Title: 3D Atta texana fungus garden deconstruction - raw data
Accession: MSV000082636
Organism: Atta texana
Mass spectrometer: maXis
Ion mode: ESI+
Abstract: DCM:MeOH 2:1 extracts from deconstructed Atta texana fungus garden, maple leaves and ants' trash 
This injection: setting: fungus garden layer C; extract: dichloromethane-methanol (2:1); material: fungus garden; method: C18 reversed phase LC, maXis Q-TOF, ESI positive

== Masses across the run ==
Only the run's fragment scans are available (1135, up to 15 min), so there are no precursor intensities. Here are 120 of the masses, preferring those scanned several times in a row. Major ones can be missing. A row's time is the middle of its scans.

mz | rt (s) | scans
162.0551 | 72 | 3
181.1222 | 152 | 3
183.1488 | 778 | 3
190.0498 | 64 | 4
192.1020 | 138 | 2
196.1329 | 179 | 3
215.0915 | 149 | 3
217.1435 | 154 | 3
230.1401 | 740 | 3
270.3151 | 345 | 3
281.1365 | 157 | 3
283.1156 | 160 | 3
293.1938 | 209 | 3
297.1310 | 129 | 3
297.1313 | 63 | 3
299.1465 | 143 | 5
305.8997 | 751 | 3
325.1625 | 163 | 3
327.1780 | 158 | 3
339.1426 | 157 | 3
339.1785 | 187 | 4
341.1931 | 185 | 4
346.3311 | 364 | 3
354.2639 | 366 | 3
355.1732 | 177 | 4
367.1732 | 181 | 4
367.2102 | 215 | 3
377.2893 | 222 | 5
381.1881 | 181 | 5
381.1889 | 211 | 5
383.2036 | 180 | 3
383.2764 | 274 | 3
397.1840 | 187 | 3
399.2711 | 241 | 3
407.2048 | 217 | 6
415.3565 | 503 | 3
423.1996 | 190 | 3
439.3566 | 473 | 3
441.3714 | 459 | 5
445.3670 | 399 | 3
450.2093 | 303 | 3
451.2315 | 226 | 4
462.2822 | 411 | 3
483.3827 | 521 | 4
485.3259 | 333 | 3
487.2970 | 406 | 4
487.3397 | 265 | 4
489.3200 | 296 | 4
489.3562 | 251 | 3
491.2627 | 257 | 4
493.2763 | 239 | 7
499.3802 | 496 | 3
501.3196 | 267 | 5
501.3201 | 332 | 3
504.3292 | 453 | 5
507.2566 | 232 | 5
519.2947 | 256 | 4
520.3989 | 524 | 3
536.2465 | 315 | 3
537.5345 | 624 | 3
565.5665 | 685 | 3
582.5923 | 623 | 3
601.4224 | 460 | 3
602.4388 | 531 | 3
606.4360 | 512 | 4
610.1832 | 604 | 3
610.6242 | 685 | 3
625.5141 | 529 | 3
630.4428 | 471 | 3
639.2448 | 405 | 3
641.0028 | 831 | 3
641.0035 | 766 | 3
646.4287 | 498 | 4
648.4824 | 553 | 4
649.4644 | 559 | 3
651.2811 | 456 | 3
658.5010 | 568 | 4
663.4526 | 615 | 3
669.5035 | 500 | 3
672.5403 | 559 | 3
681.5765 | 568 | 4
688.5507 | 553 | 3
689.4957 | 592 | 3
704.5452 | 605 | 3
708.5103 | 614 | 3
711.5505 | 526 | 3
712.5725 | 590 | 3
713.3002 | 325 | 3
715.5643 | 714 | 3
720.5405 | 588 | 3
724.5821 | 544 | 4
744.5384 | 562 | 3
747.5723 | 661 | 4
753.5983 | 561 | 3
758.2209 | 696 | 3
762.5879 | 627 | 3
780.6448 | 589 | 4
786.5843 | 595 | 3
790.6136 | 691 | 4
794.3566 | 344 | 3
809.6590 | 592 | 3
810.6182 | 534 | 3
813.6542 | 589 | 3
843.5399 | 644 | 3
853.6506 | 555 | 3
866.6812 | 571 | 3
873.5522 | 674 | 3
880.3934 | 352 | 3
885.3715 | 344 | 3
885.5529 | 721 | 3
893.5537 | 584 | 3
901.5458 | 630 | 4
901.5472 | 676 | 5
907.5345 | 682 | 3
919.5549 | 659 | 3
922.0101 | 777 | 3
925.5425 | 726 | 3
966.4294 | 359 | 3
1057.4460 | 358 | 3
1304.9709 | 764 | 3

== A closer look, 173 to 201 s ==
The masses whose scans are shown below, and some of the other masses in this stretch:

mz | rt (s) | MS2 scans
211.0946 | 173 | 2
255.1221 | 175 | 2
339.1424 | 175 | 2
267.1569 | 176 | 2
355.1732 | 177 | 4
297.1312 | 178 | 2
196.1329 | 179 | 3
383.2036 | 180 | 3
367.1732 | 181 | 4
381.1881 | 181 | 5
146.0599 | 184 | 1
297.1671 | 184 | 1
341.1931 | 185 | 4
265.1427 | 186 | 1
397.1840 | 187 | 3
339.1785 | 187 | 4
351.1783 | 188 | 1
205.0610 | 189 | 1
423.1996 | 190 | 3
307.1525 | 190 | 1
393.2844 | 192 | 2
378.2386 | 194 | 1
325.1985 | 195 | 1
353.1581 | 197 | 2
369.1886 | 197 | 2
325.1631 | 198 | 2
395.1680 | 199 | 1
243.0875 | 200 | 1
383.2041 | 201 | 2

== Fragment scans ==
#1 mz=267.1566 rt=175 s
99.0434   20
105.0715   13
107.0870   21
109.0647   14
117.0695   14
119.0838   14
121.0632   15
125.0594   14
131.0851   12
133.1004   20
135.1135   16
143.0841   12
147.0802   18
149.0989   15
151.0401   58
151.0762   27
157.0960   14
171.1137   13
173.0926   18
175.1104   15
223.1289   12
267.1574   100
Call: Precursor loses C5H8O4 to 135.1135. Fragments with one fitting formula: 133.1004 C10H13+. No formula scored well. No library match.

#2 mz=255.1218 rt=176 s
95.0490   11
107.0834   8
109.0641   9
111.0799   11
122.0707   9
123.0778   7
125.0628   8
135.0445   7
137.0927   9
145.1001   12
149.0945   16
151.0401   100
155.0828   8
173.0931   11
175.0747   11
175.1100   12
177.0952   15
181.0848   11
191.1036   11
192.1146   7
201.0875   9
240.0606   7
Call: Composition C13H19O5+; not identified further. A better scan would help confirm this.

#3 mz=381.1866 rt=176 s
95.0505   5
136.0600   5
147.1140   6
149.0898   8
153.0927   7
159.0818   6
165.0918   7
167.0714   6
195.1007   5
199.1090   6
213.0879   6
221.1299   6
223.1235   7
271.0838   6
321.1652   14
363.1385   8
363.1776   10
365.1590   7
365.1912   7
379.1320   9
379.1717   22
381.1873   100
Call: Best ion formula, uncertain: C18H30NaO7+. A better scan would help confirm this.

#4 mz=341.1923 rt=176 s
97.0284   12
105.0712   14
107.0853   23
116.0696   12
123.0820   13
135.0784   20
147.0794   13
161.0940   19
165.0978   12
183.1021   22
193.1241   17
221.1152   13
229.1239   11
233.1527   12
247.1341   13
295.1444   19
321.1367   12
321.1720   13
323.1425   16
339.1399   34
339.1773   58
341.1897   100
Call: Fragments with one fitting formula: 107.0853 C8H11+, 97.0284 C5H5O2+. No formula scored well. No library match.

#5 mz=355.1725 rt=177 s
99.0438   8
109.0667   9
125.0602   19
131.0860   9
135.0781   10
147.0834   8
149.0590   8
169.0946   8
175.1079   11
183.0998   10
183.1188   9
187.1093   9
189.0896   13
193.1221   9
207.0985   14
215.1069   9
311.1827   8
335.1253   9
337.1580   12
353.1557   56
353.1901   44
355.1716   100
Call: Best ion formula, uncertain: C16H28NaO7+.

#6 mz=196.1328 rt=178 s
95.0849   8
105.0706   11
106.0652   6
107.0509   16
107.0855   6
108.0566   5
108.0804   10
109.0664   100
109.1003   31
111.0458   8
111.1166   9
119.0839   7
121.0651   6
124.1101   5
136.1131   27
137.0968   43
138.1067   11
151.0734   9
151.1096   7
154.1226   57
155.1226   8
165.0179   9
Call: Composition C11H18NO2+; not identified further.

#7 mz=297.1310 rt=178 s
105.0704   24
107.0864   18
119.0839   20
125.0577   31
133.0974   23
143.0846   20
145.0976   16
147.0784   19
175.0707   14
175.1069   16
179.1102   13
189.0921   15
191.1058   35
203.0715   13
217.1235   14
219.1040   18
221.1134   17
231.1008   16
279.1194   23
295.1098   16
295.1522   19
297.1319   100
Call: Best ion formula, uncertain: C13H22NaO6+. A better scan would help confirm this.

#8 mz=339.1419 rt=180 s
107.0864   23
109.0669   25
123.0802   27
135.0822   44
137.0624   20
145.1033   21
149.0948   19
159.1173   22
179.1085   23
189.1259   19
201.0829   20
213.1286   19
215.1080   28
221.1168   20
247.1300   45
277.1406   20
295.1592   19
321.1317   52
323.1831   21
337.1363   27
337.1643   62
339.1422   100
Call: Best ion formula, uncertain: C15H24NaO7+. A better scan would help confirm this.

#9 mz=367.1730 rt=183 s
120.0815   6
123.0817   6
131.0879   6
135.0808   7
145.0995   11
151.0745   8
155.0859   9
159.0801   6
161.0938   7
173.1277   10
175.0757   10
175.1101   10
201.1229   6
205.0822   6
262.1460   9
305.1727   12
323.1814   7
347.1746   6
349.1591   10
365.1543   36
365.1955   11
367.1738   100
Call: Fragments with one fitting formula: 155.0859 C12H11+, 135.0808 C9H11O+. No formula scored well. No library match.

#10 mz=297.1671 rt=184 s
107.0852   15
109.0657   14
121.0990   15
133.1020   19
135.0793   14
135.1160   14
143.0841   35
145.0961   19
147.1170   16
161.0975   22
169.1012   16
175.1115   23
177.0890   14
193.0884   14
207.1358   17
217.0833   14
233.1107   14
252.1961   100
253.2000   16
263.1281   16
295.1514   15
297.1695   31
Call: Fragments with one fitting formula: 169.1012 C13H13+, 147.1170 C11H15+, 135.1160 C10H15+, 107.0852 C8H11+. No formula scored well. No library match.

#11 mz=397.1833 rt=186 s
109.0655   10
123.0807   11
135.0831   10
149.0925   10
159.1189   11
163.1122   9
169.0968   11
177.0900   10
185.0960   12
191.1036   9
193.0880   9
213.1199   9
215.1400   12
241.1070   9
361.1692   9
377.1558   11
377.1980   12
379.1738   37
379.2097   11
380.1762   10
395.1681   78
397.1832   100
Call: Best ion formula, uncertain: C18H30NaO8+. A better scan would help confirm this.

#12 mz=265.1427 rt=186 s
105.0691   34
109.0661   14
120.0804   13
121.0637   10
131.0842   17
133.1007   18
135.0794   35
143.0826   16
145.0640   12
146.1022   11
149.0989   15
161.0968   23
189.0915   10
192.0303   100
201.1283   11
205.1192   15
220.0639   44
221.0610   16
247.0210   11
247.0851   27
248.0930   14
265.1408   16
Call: Precursor loses C5H8O4 to 133.1007. Fragments with one fitting formula: 133.1007 C10H13+, 120.0804 C8H10N+, 105.0691 C8H9+. No formula scored well. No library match.

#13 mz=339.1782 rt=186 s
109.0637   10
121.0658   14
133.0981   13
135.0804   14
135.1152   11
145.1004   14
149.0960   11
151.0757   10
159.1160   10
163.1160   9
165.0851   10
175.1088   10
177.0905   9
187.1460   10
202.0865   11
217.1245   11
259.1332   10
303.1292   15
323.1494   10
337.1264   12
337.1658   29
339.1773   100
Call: Best ion formula, uncertain: C16H28NaO6+. A better scan would help confirm this.
Assigned peaks:
135.0804 = C9H11O+
145.1004 = C11H13+
149.0960 = C10H13O+
151.0757 = C9H11O2+
159.1160 = C12H15+
175.1088 = C10H16NaO+
177.0905 = C11H13O2+
339.1773 = precursor

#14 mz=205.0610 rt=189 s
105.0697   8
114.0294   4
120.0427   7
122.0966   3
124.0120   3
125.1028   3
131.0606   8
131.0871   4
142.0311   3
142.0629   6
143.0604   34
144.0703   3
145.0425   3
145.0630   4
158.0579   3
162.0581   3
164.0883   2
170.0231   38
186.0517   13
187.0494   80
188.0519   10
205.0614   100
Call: C10H9N2O3+; most likely C10H8N2O3 as [M+H]+. No structure assigned. A better scan would help confirm this.
Assigned peaks:
105.0697 = C8H9+
131.0606 = C8H7N2+
143.0604 = C9H7N2+
187.0494 = C10H7N2O2+
205.0614 = precursor

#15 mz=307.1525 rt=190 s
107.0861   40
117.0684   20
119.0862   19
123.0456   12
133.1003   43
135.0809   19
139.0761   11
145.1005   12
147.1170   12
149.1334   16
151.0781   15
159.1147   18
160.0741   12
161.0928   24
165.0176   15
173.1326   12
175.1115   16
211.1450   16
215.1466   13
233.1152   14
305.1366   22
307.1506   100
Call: Best ion formula, uncertain: C15H24NaO5+. A better scan would help confirm this.
Assigned peaks:
107.0861 = C8H11+
119.0862 = C9H11+
133.1003 = C10H13+
135.0809 = C9H11O+
139.0761 = C8H11O2+
145.1005 = C11H13+
147.1170 = C11H15+
161.0928 = C9H14NaO+
173.1326 = C13H17+
175.1115 = C12H15O+
233.1152 = C12H18NaO3+
307.1506 = precursor

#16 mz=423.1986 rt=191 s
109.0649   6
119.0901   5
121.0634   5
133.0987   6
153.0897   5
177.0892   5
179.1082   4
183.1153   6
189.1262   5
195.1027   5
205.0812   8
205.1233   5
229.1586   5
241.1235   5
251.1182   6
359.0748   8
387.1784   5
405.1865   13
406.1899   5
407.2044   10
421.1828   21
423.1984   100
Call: Best ion formula, uncertain: C20H32NaO8+.

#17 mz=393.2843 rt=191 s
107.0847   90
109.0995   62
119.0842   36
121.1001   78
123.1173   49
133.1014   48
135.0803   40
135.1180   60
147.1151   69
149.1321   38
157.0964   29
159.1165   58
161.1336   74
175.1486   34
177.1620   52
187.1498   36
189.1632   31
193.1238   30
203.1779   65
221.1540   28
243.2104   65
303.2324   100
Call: Fragments with one fitting formula: 159.1165 C12H15+, 149.1321 C11H17+, 135.0803 C9H11O+, 133.1014 C10H13+, 123.1173 C9H15+, 107.0847 C8H11+. No formula scored well. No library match.

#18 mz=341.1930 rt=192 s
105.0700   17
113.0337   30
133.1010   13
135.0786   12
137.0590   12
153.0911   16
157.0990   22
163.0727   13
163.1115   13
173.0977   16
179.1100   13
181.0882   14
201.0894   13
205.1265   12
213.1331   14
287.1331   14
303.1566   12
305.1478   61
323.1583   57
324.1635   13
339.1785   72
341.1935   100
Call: Best ion formula, uncertain: C16H30NaO6+. This ion alone may not settle the call.

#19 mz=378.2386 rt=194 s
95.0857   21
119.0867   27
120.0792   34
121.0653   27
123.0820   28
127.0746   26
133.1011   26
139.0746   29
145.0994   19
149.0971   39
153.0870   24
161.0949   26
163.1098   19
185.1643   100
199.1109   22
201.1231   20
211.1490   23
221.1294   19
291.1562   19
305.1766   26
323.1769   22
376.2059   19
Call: Best ion formula, uncertain: C20H32N3O4+. A better scan would help confirm this.
Possible structures for C20H31N3O4 [M+H]+ (probability):
0.13 Val-Ile-Phe, CCC(C)C(NC(=O)C(N)C(C)C)C(=O)NC(Cc1ccccc1)C(=O)O
0.11 Val-Leu-Phe, CC(C)CC(NC(=O)C(N)C(C)C)C(=O)NC(Cc1ccccc1)C(=O)O
0.05 Ile-Val-Phe, CCC(C)C(N)C(=O)NC(C(=O)NC(Cc1ccccc1)C(=O)O)C(C)C
0.71 not listed
Assigned peaks:
95.0857 = C7H11+
121.0653 = C8H9O+
127.0746 = C7H11O2+
133.1011 = C10H13+
139.0746 = C8H11O2+
153.0870 = C4H13N2O4+
161.0949 = C9H11N3+•
163.1098 = C9H13N3+•
185.1643 = C10H21N2O+
199.1109 = C14H15O+
201.1231 = C9H17N2O3+
211.1490 = C16H19+
221.1294 = C12H17N2O2+
291.1562 = C15H21N3O3+•

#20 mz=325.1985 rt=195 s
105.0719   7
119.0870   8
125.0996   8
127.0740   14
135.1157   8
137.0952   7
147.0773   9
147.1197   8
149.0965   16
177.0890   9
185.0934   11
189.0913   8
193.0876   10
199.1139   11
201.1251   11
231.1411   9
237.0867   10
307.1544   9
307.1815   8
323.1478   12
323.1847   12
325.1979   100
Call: Best ion formula, uncertain: C16H30NaO5+. A better scan would help confirm this.

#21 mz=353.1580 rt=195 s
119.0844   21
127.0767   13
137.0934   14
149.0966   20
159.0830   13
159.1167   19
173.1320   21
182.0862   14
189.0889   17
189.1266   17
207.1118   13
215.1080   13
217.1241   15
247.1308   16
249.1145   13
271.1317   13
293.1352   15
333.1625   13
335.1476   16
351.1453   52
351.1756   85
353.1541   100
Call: Precursor loses H2O to 335.1476. Fragments with one fitting formula: 173.1320 C13H17+, 159.1167 C12H15+, 149.0966 C10H13O+. No formula scored well. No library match.

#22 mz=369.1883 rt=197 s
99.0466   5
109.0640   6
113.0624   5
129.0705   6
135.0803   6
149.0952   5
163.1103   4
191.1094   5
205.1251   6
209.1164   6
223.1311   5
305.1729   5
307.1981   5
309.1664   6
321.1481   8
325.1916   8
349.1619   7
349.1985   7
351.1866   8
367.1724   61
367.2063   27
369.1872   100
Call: Best ion formula, uncertain: C17H30NaO7+. This ion alone may not settle the call.

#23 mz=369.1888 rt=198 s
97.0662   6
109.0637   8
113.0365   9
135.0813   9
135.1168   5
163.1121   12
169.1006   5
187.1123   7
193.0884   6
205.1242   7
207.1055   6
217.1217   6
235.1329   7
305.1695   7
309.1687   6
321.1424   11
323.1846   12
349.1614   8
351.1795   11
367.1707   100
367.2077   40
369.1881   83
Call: Best ion formula, uncertain: C17H30NaO7+. This ion alone may not settle the call.

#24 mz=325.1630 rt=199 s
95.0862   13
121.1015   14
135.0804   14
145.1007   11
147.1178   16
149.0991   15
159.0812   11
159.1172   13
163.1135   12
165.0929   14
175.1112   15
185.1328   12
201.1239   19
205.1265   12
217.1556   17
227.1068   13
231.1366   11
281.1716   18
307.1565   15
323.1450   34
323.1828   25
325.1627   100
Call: Composition C17H25O6+; not identified further. A better scan would help confirm this.

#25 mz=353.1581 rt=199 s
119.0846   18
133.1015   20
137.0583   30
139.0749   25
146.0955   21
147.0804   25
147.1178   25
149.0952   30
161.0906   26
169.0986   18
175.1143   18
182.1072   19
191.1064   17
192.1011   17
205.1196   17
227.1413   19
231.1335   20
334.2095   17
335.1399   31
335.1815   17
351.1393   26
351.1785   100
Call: Precursor loses C6H10O5 to 191.1064. Fragments with one fitting formula: 146.0955 C10H12N+, 133.1015 C10H13+. No formula scored well. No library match.

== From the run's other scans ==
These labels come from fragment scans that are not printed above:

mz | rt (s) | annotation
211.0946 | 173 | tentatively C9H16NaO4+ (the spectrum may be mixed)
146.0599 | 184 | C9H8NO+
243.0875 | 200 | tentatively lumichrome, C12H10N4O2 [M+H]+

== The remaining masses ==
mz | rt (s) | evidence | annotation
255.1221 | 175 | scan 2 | probably C13H19O5+
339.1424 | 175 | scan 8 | tentatively C15H24NaO7+
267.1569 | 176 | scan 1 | no label
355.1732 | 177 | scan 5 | tentatively C16H28NaO7+
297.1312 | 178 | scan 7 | tentatively C13H22NaO6+
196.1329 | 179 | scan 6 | probably C11H18NO2+
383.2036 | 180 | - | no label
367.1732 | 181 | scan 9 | no label
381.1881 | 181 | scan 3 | tentatively C18H30NaO7+
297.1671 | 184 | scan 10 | no label
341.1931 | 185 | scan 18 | tentatively C16H30NaO6+
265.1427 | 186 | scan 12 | no label
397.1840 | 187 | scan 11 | tentatively C18H30NaO8+
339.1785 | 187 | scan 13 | tentatively C16H28NaO6+
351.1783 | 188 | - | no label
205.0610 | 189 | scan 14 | probably C10H8N2O3 [M+H]+
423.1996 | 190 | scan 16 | tentatively C20H32NaO8+
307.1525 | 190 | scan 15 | tentatively C15H24NaO5+
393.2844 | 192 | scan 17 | no label
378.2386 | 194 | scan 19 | tentatively C20H32N3O4+
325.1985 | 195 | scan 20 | tentatively C16H30NaO5+
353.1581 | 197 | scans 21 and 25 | no label
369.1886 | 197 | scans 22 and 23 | tentatively C17H30NaO7+
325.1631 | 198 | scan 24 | probably C17H25O6+
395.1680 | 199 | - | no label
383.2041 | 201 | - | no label